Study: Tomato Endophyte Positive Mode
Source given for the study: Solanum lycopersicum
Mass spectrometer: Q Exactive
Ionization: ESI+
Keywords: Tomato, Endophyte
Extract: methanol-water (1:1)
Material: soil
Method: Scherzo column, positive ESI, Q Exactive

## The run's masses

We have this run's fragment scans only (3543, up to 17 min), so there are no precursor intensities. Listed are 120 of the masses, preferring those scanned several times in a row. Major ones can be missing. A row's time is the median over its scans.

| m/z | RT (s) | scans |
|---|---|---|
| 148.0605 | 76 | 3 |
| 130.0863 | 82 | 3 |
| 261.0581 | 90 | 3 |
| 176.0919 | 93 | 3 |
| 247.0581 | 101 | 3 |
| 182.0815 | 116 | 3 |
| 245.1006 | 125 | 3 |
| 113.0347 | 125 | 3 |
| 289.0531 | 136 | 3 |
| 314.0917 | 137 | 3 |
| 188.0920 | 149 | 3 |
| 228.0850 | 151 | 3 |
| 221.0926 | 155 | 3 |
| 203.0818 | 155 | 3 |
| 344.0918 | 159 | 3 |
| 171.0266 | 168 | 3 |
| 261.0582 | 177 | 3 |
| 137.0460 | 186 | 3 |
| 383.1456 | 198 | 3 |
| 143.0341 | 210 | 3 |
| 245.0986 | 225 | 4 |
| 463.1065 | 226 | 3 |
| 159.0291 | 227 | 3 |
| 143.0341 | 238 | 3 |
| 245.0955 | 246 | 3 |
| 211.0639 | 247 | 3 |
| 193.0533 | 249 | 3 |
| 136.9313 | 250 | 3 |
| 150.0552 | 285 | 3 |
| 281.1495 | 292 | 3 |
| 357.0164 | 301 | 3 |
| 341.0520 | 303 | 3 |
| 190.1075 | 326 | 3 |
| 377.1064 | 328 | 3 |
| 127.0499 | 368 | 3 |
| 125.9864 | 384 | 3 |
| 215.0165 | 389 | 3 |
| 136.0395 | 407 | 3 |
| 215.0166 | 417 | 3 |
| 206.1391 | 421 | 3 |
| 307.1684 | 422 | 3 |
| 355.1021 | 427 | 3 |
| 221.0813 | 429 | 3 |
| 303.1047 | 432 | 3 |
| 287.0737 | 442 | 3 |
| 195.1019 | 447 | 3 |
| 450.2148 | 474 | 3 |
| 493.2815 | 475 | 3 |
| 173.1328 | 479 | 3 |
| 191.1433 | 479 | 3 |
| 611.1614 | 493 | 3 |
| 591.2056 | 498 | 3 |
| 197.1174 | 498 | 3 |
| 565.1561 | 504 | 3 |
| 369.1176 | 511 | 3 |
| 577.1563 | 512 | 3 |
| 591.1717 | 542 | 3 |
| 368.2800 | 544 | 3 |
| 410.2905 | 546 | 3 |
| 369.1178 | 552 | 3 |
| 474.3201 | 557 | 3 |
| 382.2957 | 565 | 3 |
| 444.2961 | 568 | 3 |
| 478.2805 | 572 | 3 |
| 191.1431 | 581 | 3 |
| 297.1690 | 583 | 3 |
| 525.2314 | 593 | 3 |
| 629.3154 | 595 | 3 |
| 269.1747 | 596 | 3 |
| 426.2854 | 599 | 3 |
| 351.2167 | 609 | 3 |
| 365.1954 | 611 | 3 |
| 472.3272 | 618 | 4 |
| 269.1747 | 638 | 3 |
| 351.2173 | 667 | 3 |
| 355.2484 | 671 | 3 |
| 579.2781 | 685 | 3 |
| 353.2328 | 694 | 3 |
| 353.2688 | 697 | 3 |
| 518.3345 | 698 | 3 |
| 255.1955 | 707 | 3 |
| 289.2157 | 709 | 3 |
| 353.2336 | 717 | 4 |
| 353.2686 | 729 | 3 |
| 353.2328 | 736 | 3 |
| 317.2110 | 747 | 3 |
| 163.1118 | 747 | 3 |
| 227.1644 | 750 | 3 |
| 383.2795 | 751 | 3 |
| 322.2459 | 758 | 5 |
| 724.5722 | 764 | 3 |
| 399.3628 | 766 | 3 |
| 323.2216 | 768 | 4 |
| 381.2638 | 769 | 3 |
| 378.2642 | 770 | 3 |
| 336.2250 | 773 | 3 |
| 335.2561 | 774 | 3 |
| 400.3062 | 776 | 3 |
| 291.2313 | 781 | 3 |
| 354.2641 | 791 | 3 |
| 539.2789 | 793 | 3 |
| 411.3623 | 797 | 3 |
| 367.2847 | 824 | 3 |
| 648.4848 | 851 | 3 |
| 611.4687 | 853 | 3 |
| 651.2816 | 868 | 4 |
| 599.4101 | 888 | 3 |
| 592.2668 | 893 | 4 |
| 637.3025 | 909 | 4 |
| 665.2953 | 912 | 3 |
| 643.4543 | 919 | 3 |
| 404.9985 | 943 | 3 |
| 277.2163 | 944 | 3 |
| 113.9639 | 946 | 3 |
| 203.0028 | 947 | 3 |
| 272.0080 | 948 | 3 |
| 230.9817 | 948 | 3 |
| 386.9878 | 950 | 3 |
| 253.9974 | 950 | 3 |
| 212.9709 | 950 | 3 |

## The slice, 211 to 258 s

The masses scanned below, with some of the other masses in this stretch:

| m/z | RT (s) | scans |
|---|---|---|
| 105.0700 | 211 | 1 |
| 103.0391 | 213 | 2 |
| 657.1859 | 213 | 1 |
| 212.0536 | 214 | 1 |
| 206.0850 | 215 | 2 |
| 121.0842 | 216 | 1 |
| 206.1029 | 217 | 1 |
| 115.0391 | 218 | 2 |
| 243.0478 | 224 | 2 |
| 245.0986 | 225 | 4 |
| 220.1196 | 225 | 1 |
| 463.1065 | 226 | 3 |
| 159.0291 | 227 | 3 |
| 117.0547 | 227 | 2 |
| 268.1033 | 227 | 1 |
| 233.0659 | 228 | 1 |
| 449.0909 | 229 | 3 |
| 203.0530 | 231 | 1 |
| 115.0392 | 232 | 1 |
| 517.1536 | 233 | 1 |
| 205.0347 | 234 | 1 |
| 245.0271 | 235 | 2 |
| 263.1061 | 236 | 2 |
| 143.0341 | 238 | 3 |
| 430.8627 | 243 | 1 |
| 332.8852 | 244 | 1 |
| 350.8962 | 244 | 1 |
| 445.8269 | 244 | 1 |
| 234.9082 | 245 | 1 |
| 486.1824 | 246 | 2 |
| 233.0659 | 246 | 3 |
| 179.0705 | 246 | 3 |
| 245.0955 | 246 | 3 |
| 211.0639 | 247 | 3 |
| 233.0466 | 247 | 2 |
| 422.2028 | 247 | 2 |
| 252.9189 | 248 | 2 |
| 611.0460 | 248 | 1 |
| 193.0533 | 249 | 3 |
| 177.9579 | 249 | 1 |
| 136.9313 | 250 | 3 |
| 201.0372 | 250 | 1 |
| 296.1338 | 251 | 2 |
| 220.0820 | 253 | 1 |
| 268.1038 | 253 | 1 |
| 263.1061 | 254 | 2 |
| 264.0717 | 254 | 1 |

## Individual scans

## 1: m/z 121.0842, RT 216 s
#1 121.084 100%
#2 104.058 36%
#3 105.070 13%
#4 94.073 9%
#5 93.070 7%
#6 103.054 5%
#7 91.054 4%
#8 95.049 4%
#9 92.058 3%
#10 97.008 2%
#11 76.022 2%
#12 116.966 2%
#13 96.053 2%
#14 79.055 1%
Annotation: Precursor loses NH3 to 104.058, HCN to 94.073. Ion formula C8H10N+; adduct and structure open. The selected precursor is its M+1 isotope peak.

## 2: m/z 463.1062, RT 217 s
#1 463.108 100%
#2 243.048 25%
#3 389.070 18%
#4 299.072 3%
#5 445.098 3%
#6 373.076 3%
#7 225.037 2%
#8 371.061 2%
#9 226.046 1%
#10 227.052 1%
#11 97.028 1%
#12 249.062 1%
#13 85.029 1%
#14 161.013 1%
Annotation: Fragments: 389.070 C13H18NaO12+, 243.048 C8H12NaO7+. Best ion formula, uncertain: C16H24NaO14+.

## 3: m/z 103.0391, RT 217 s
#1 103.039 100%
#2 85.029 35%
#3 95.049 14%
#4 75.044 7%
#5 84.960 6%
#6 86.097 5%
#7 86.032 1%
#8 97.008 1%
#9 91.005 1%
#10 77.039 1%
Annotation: Precursor loses H2O to 85.029, CO to 75.044. Fragments with one fitting formula: 85.029 C4H5O2+, 75.044 C3H7O2+.

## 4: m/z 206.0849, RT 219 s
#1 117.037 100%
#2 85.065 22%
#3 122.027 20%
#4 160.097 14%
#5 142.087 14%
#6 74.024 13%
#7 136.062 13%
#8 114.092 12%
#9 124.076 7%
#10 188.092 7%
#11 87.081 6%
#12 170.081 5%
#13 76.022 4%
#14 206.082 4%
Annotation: Peaks explained: 117.037 C5H9OS+, 85.065 C5H9O+. C8H16NO3S+; most likely C8H15NO3S as [M+H]+. No structure assigned. Likely class: Carboxylic acids and derivatives.
Ranked candidates for C8H15NO3S [M+H]+:
CCC(=O)CCSCC(N)C(=O)O (in silico): 20%
other: 80%

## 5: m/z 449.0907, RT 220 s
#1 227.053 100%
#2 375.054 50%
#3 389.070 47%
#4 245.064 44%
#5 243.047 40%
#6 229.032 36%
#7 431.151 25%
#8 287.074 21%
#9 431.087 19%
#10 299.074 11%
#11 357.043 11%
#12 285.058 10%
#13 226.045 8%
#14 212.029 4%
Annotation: Precursor loses C2H4O2 to 389.070. Tentative formulas, best first: C21H21O9S+, score 0.78; C15H22NaO14+, score 0.08. If right, neutral C21H20O9S, [M+H]+. Assuming C21H21O9S+: assigned product ions: 389.070 C19H17O7S+, 375.054 C18H15O7S+, 245.064 C14H13O2S+, 227.053 C14H11OS+.

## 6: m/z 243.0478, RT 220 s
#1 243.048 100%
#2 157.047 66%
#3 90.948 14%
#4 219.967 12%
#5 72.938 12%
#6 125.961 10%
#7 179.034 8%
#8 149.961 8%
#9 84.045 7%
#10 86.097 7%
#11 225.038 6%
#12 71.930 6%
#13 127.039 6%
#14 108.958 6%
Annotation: Precursor loses C3H2O3 to 157.047. Fragments with one fitting formula: 127.039 C6H7O3+, 84.045 C4H6NO+.

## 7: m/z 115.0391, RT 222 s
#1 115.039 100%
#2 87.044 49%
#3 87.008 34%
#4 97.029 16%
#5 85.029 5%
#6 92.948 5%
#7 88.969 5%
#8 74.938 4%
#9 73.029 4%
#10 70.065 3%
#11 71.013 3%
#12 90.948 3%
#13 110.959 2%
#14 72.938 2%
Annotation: Precursor loses H2O to 97.029, CO to 87.044, C2H4 to 87.008, CH2O to 85.029. Fragments: 97.029 C5H5O2+, 87.044 C4H7O2+, 87.008 C3H3O3+, 85.029 C4H5O2+, 73.029 C3H5O2+, 71.013 C3H3O2+. C5H7O3+; most likely C5H6O3 as [M+H]+. No structure assigned.
Ranked candidates for C5H6O3 [M+H]+:
2,3-dihydro-1,4-dioxepin-5-one, O=C1C=COCCO1: 10%
2H-pyran-4,5-diol, OC1=CCOC=C1O: 3%
other: 87%

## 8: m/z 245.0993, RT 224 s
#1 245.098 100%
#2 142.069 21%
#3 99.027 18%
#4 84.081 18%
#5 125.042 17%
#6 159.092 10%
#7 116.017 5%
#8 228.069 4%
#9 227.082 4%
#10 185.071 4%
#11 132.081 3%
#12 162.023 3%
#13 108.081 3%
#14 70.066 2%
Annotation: Fragments with one fitting formula: 108.081 C7H10N+, 84.081 C5H10N+, 70.066 C4H8N+.

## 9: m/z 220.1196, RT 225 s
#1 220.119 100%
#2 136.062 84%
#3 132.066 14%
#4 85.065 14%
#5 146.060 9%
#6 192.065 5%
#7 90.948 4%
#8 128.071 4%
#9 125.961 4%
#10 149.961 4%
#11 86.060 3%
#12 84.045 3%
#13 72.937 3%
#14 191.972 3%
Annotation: Peaks explained: 136.062 C5H6N5+, 86.060 C4H8NO+, 85.065 C5H9O+, 84.045 C4H6NO+. C10H14N5O+; most likely C10H13N5O as [M+H]+. No structure assigned.
Ranked candidates for C10H13N5O [M+H]+:
Zeatin, CC(=CCNc1nc[nH]c2ncnc1-2)CO: 10%
5-(7H-purin-6-ylamino)pentan-2-one, CC(=O)CCCNc1ncnc2nc[nH]c12: 4%
other: 86%

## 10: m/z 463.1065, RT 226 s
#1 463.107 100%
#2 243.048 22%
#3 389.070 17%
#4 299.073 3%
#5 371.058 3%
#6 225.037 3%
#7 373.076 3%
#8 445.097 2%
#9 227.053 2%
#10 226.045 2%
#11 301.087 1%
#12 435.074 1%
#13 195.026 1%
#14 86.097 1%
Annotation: Precursor loses H2O to 445.097. Fragment formulas: 371.058 C13H16NaO11+, 299.073 C11H16NaO8+, 243.048 C8H12NaO7+, 225.037 C8H10NaO6+. Best ion formula, uncertain: C16H24NaO14+.

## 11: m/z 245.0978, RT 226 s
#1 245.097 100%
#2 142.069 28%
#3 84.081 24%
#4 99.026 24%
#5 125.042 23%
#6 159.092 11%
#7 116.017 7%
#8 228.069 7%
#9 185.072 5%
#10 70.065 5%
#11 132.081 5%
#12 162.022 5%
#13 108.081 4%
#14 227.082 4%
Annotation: No annotation.

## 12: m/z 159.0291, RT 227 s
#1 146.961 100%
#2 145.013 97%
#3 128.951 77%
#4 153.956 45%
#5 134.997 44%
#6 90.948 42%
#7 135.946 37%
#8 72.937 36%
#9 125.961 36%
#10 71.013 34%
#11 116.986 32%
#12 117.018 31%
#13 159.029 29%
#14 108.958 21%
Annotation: Precursor loses C2H2O to 117.018. Assigned ions: 145.013 C5H5O5+, 117.018 C4H5O4+, 71.013 C3H3O2+. Best ion formula, uncertain: C6H7O5+. Some main peaks are unassigned, so the spectrum may be mixed.

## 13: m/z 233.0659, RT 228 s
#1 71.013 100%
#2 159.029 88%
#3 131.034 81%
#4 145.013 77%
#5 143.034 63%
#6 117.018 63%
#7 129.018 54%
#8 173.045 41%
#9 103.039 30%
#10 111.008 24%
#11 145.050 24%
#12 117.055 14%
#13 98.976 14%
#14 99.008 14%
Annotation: Precursor loses C2H4O2 to 173.045, C6H10O5 to 71.013. Assigned ions: 159.029 C6H7O5+, 145.013 C5H5O5+, 131.034 C5H7O4+, 71.013 C3H3O2+. C9H13O7+; most likely C9H12O7 as [M+H]+. No structure assigned.

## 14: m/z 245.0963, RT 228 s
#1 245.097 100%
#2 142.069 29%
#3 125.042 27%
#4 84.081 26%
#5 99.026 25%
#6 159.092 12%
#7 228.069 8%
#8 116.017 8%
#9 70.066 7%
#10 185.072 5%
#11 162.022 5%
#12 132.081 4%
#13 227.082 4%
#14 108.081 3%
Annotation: Precursor loses NH3 to 228.069. C10H17N2O3S+; most likely C10H16N2O3S as [M+H]+. No structure assigned. A better scan would help confirm this.
Ranked candidates for C10H16N2O3S [M+H]+:
Cyclo(L-Pro-OMet), C[S+]([O-])CCC1NC(=O)C2CCCN2C1=O: 46%
other: 54%

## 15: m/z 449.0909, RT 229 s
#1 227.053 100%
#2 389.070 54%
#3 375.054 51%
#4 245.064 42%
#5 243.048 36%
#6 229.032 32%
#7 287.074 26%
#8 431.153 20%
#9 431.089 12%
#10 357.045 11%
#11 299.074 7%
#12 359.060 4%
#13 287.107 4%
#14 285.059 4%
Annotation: Precursor loses C2H4O2 to 389.070. Tentative formulas, best first: C21H21O9S+, score 0.66. If right, neutral C21H20O9S, [M+H]+. Assuming C21H21O9S+: fragments: 389.070 C19H17O7S+, 227.053 C14H11OS+.

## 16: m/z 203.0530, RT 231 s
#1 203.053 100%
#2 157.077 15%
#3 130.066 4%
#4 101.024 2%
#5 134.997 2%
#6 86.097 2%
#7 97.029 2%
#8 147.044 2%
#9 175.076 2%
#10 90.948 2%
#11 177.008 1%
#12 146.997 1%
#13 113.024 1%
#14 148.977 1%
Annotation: Fragments with one fitting formula: 157.077 C10H9N2+, 130.066 C9H8N+.

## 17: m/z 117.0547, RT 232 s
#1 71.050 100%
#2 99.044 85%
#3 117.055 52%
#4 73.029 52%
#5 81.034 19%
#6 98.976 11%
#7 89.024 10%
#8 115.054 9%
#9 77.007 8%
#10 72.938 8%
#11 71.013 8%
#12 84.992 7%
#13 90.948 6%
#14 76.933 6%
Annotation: Precursor loses H2O to 99.044, 2 H2O to 81.034, CH2O2 to 71.050. Assigned product ions: 99.044 C5H7O2+, 81.034 C5H5O+, 73.029 C3H5O2+, 71.050 C4H7O+. C5H9O3+; most likely C5H8O3 as [M+H]+. No structure assigned.

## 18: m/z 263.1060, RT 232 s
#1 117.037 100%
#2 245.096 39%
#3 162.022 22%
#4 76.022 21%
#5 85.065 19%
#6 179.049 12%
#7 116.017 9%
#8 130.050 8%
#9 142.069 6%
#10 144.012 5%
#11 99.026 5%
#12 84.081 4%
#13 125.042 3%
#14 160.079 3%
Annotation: Peaks explained: 245.096 C10H17N2O3S+, 162.022 C5H8NO3S+, 117.037 C5H9OS+, 76.022 C2H6NS+. C10H19N2O4S+; most likely C10H18N2O4S as [M+H]+. No structure assigned. Likely class: Carboxylic acids and derivatives.

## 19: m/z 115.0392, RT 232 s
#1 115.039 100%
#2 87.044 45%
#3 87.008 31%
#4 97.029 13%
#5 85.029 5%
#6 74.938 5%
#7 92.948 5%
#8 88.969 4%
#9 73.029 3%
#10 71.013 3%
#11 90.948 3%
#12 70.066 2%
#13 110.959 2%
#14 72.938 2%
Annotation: Precursor loses H2O to 97.029, CO to 87.044, C2H4 to 87.008, CH2O to 85.029. Assigned ions: 87.044 C4H7O2+, 87.008 C3H3O3+. C5H7O3+; most likely C5H6O3 as [M+H]+. No structure assigned.
Ranked candidates for C5H6O3 [M+H]+:
2,3-dihydro-1,4-dioxepin-5-one, O=C1C=COCCO1: 10%
2H-pyran-4,5-diol, OC1=CCOC=C1O: 3%
other: 87%

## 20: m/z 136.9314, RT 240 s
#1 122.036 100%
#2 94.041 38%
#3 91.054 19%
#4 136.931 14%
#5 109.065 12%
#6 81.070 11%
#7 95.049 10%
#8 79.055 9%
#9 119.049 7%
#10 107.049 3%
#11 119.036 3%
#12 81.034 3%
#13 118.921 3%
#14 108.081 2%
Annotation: No annotation.

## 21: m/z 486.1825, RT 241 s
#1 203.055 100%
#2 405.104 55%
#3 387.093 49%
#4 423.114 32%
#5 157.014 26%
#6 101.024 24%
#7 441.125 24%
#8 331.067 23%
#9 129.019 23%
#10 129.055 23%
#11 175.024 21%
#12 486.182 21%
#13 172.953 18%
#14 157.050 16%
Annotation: Precursor loses C2H7N to 441.125. C18H32NO14+; most likely C18H28O14 as [M+NH4]+. No structure assigned.

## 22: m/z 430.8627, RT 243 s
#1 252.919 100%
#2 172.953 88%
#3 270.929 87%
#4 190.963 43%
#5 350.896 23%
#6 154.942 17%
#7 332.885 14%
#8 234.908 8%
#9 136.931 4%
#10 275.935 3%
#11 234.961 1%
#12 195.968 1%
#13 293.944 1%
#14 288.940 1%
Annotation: Likely inorganic or metal-containing ion.

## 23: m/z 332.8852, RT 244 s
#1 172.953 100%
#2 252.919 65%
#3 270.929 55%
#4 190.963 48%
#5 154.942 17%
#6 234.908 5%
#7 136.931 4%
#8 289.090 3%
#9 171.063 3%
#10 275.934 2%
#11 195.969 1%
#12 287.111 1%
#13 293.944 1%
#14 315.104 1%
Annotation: Likely inorganic or metal-containing ion.

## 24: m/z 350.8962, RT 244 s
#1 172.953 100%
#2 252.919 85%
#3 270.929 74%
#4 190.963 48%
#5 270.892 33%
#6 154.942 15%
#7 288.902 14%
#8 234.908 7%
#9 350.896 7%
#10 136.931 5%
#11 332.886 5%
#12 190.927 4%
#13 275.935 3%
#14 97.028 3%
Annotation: Likely inorganic or metal-containing ion.

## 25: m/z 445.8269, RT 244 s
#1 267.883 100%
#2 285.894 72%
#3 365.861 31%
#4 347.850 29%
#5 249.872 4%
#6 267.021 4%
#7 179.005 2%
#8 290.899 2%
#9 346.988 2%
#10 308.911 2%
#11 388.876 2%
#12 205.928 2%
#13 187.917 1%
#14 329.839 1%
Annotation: Likely inorganic or metal-containing ion.

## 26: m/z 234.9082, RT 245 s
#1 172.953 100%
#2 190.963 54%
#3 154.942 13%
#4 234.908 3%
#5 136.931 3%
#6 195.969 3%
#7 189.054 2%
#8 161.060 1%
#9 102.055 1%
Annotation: Likely inorganic or metal-containing ion.

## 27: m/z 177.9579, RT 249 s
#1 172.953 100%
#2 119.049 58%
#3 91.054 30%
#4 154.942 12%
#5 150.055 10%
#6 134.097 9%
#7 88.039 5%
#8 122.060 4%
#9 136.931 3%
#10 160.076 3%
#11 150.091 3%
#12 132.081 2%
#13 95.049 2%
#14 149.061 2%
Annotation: No annotation.

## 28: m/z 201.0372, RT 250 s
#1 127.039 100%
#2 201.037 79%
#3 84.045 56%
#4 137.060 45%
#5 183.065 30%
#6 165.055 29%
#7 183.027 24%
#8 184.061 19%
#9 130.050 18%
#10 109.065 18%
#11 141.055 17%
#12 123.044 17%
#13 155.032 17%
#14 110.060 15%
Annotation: Precursor loses H2O to 183.027, CH2O2 to 155.032.

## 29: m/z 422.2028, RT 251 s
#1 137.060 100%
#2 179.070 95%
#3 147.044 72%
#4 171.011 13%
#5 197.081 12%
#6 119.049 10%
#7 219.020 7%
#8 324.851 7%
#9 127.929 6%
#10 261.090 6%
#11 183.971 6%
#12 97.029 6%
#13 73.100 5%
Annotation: Assigned product ions: 197.081 C10H13O4+, 179.070 C10H11O3+, 147.044 C9H7O2+, 137.060 C8H9O2+, 119.049 C8H7O+, 97.029 C5H5O2+. Best ion formula, uncertain: C18H32NO10+.

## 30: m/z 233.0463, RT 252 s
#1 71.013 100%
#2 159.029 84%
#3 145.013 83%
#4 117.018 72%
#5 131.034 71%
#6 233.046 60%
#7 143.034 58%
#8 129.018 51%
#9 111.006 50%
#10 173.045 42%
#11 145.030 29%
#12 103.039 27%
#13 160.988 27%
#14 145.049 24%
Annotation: C7H14NaO5S+; most likely C7H14O5S as [M+Na]+. No structure assigned. Another ion of the same compound would help confirm this.

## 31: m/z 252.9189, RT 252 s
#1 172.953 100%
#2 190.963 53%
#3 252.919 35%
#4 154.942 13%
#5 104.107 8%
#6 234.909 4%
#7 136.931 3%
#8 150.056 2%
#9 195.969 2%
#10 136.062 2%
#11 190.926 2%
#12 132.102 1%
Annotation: Likely inorganic or metal-containing ion.

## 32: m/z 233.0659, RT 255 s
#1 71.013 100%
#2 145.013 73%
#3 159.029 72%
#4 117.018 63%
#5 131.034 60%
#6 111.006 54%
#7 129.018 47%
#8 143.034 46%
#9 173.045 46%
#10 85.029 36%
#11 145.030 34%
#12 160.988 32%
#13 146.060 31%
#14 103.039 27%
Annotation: Precursor loses C2H4O2 to 173.045, C6H10O5 to 71.013. Fragment formulas: 159.029 C6H7O5+, 145.013 C5H5O5+, 117.018 C4H5O4+, 71.013 C3H3O2+. C9H13O7+; most likely C9H12O7 as [M+H]+. No structure assigned.

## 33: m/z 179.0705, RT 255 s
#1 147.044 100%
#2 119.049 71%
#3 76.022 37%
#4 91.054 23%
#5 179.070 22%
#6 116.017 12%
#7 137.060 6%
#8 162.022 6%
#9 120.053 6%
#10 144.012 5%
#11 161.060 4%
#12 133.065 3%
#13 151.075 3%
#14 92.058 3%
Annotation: Precursor loses CH4O to 147.044, C2H4O2 to 119.049. Fragment formulas: 147.044 C9H7O2+, 137.060 C8H9O2+, 119.049 C8H7O+, 91.054 C7H7+. [M+H]+ of C10H10O3; a weak lead is Methyl 4-hydroxycinnamate, COC(=O)C=Cc1ccc(O)cc1 or something close to it.
Ranked candidates for C10H10O3 [M+H]+:
Methyl 4-hydroxycinnamate, COC(=O)C=Cc1ccc(O)cc1: 41%
other: 59%

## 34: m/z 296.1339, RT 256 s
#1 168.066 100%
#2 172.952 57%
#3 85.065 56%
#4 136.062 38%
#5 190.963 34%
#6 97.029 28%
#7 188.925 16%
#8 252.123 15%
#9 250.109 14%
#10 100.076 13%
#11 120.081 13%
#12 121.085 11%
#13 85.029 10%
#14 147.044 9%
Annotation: Fragments with one fitting formula: 168.066 C8H10NO3+, 100.076 C5H10NO+, 85.065 C5H9O+, 85.029 C4H5O2+.

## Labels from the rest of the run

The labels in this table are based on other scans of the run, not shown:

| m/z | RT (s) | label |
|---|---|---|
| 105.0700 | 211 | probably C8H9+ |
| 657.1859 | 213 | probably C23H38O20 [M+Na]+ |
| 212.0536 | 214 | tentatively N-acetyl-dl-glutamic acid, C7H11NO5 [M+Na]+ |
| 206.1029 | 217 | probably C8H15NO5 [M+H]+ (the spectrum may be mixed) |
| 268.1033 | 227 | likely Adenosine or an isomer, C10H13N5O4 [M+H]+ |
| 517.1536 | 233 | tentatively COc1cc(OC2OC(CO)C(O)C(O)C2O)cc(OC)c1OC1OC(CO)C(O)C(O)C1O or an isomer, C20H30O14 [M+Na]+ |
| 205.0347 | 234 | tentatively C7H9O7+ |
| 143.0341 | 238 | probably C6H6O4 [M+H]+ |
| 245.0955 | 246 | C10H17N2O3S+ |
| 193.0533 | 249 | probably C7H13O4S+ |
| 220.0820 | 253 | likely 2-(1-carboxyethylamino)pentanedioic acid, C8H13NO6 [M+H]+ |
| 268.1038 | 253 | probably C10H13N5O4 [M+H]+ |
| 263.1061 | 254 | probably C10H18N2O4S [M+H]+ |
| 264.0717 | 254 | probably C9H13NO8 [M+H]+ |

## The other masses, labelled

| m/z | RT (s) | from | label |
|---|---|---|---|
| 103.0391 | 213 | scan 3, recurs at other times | unknown (perhaps background, or a peak's tail) |
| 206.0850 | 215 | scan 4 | probably C8H15NO3S [M+H]+ |
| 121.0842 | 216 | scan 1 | perhaps an isotope peak of C8H10N+ |
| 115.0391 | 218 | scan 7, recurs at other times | probably C5H6O3 [M+H]+ (perhaps background, or a peak's tail) |
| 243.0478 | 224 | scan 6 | unknown |
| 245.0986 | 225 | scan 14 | probably C10H16N2O3S [M+H]+ |
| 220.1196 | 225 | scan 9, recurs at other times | probably C10H13N5O [M+H]+ (perhaps background, or a peak's tail) |
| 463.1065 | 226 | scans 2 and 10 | tentatively C16H24NaO14+ |
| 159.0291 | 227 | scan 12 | tentatively C6H7O5+ (the spectrum may be mixed) |
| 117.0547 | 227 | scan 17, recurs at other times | probably C5H8O3 [M+H]+ (perhaps background, or a peak's tail) |
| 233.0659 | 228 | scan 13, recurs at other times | probably C9H12O7 [M+H]+ (perhaps background, or a peak's tail) |
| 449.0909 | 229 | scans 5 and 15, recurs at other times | unknown (perhaps background, or a peak's tail) |
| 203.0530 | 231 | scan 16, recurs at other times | unknown (perhaps background, or a peak's tail) |
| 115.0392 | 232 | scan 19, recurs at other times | probably C5H6O3 [M+H]+ (perhaps background, or a peak's tail) |
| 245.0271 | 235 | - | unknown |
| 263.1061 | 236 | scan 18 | probably C10H18N2O4S [M+H]+ |
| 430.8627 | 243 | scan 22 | probably an inorganic or metal-containing ion |
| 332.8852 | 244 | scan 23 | probably an inorganic or metal-containing ion |
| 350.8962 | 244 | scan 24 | probably an inorganic or metal-containing ion |
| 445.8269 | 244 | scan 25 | probably an inorganic or metal-containing ion |
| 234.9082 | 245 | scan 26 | probably an inorganic or metal-containing ion |
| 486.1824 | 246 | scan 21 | probably C18H28O14 [M+NH4]+ |
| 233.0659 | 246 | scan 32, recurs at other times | probably C9H12O7 [M+H]+ (perhaps background, or a peak's tail) |
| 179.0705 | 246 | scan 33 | tentatively Methyl 4-hydroxycinnamate or an isomer, C10H10O3 [M+H]+ |
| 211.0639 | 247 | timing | probably [M+H]+ of the molecule that gives 233.0466 (C7H14O5S) |
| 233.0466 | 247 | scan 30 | probably C7H14O5S [M+Na]+ |
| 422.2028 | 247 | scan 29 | tentatively C18H32NO10+ |
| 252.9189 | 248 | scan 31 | probably an inorganic or metal-containing ion |
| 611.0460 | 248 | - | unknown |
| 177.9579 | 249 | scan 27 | unknown |
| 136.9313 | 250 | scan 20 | unknown |
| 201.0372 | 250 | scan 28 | unknown |
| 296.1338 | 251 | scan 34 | unknown |

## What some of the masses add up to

- At 247 s, 2 masses probably come from one molecule, C7H14O5S: 233.0466 [M+Na]+ and 211.0639 [M+H]+.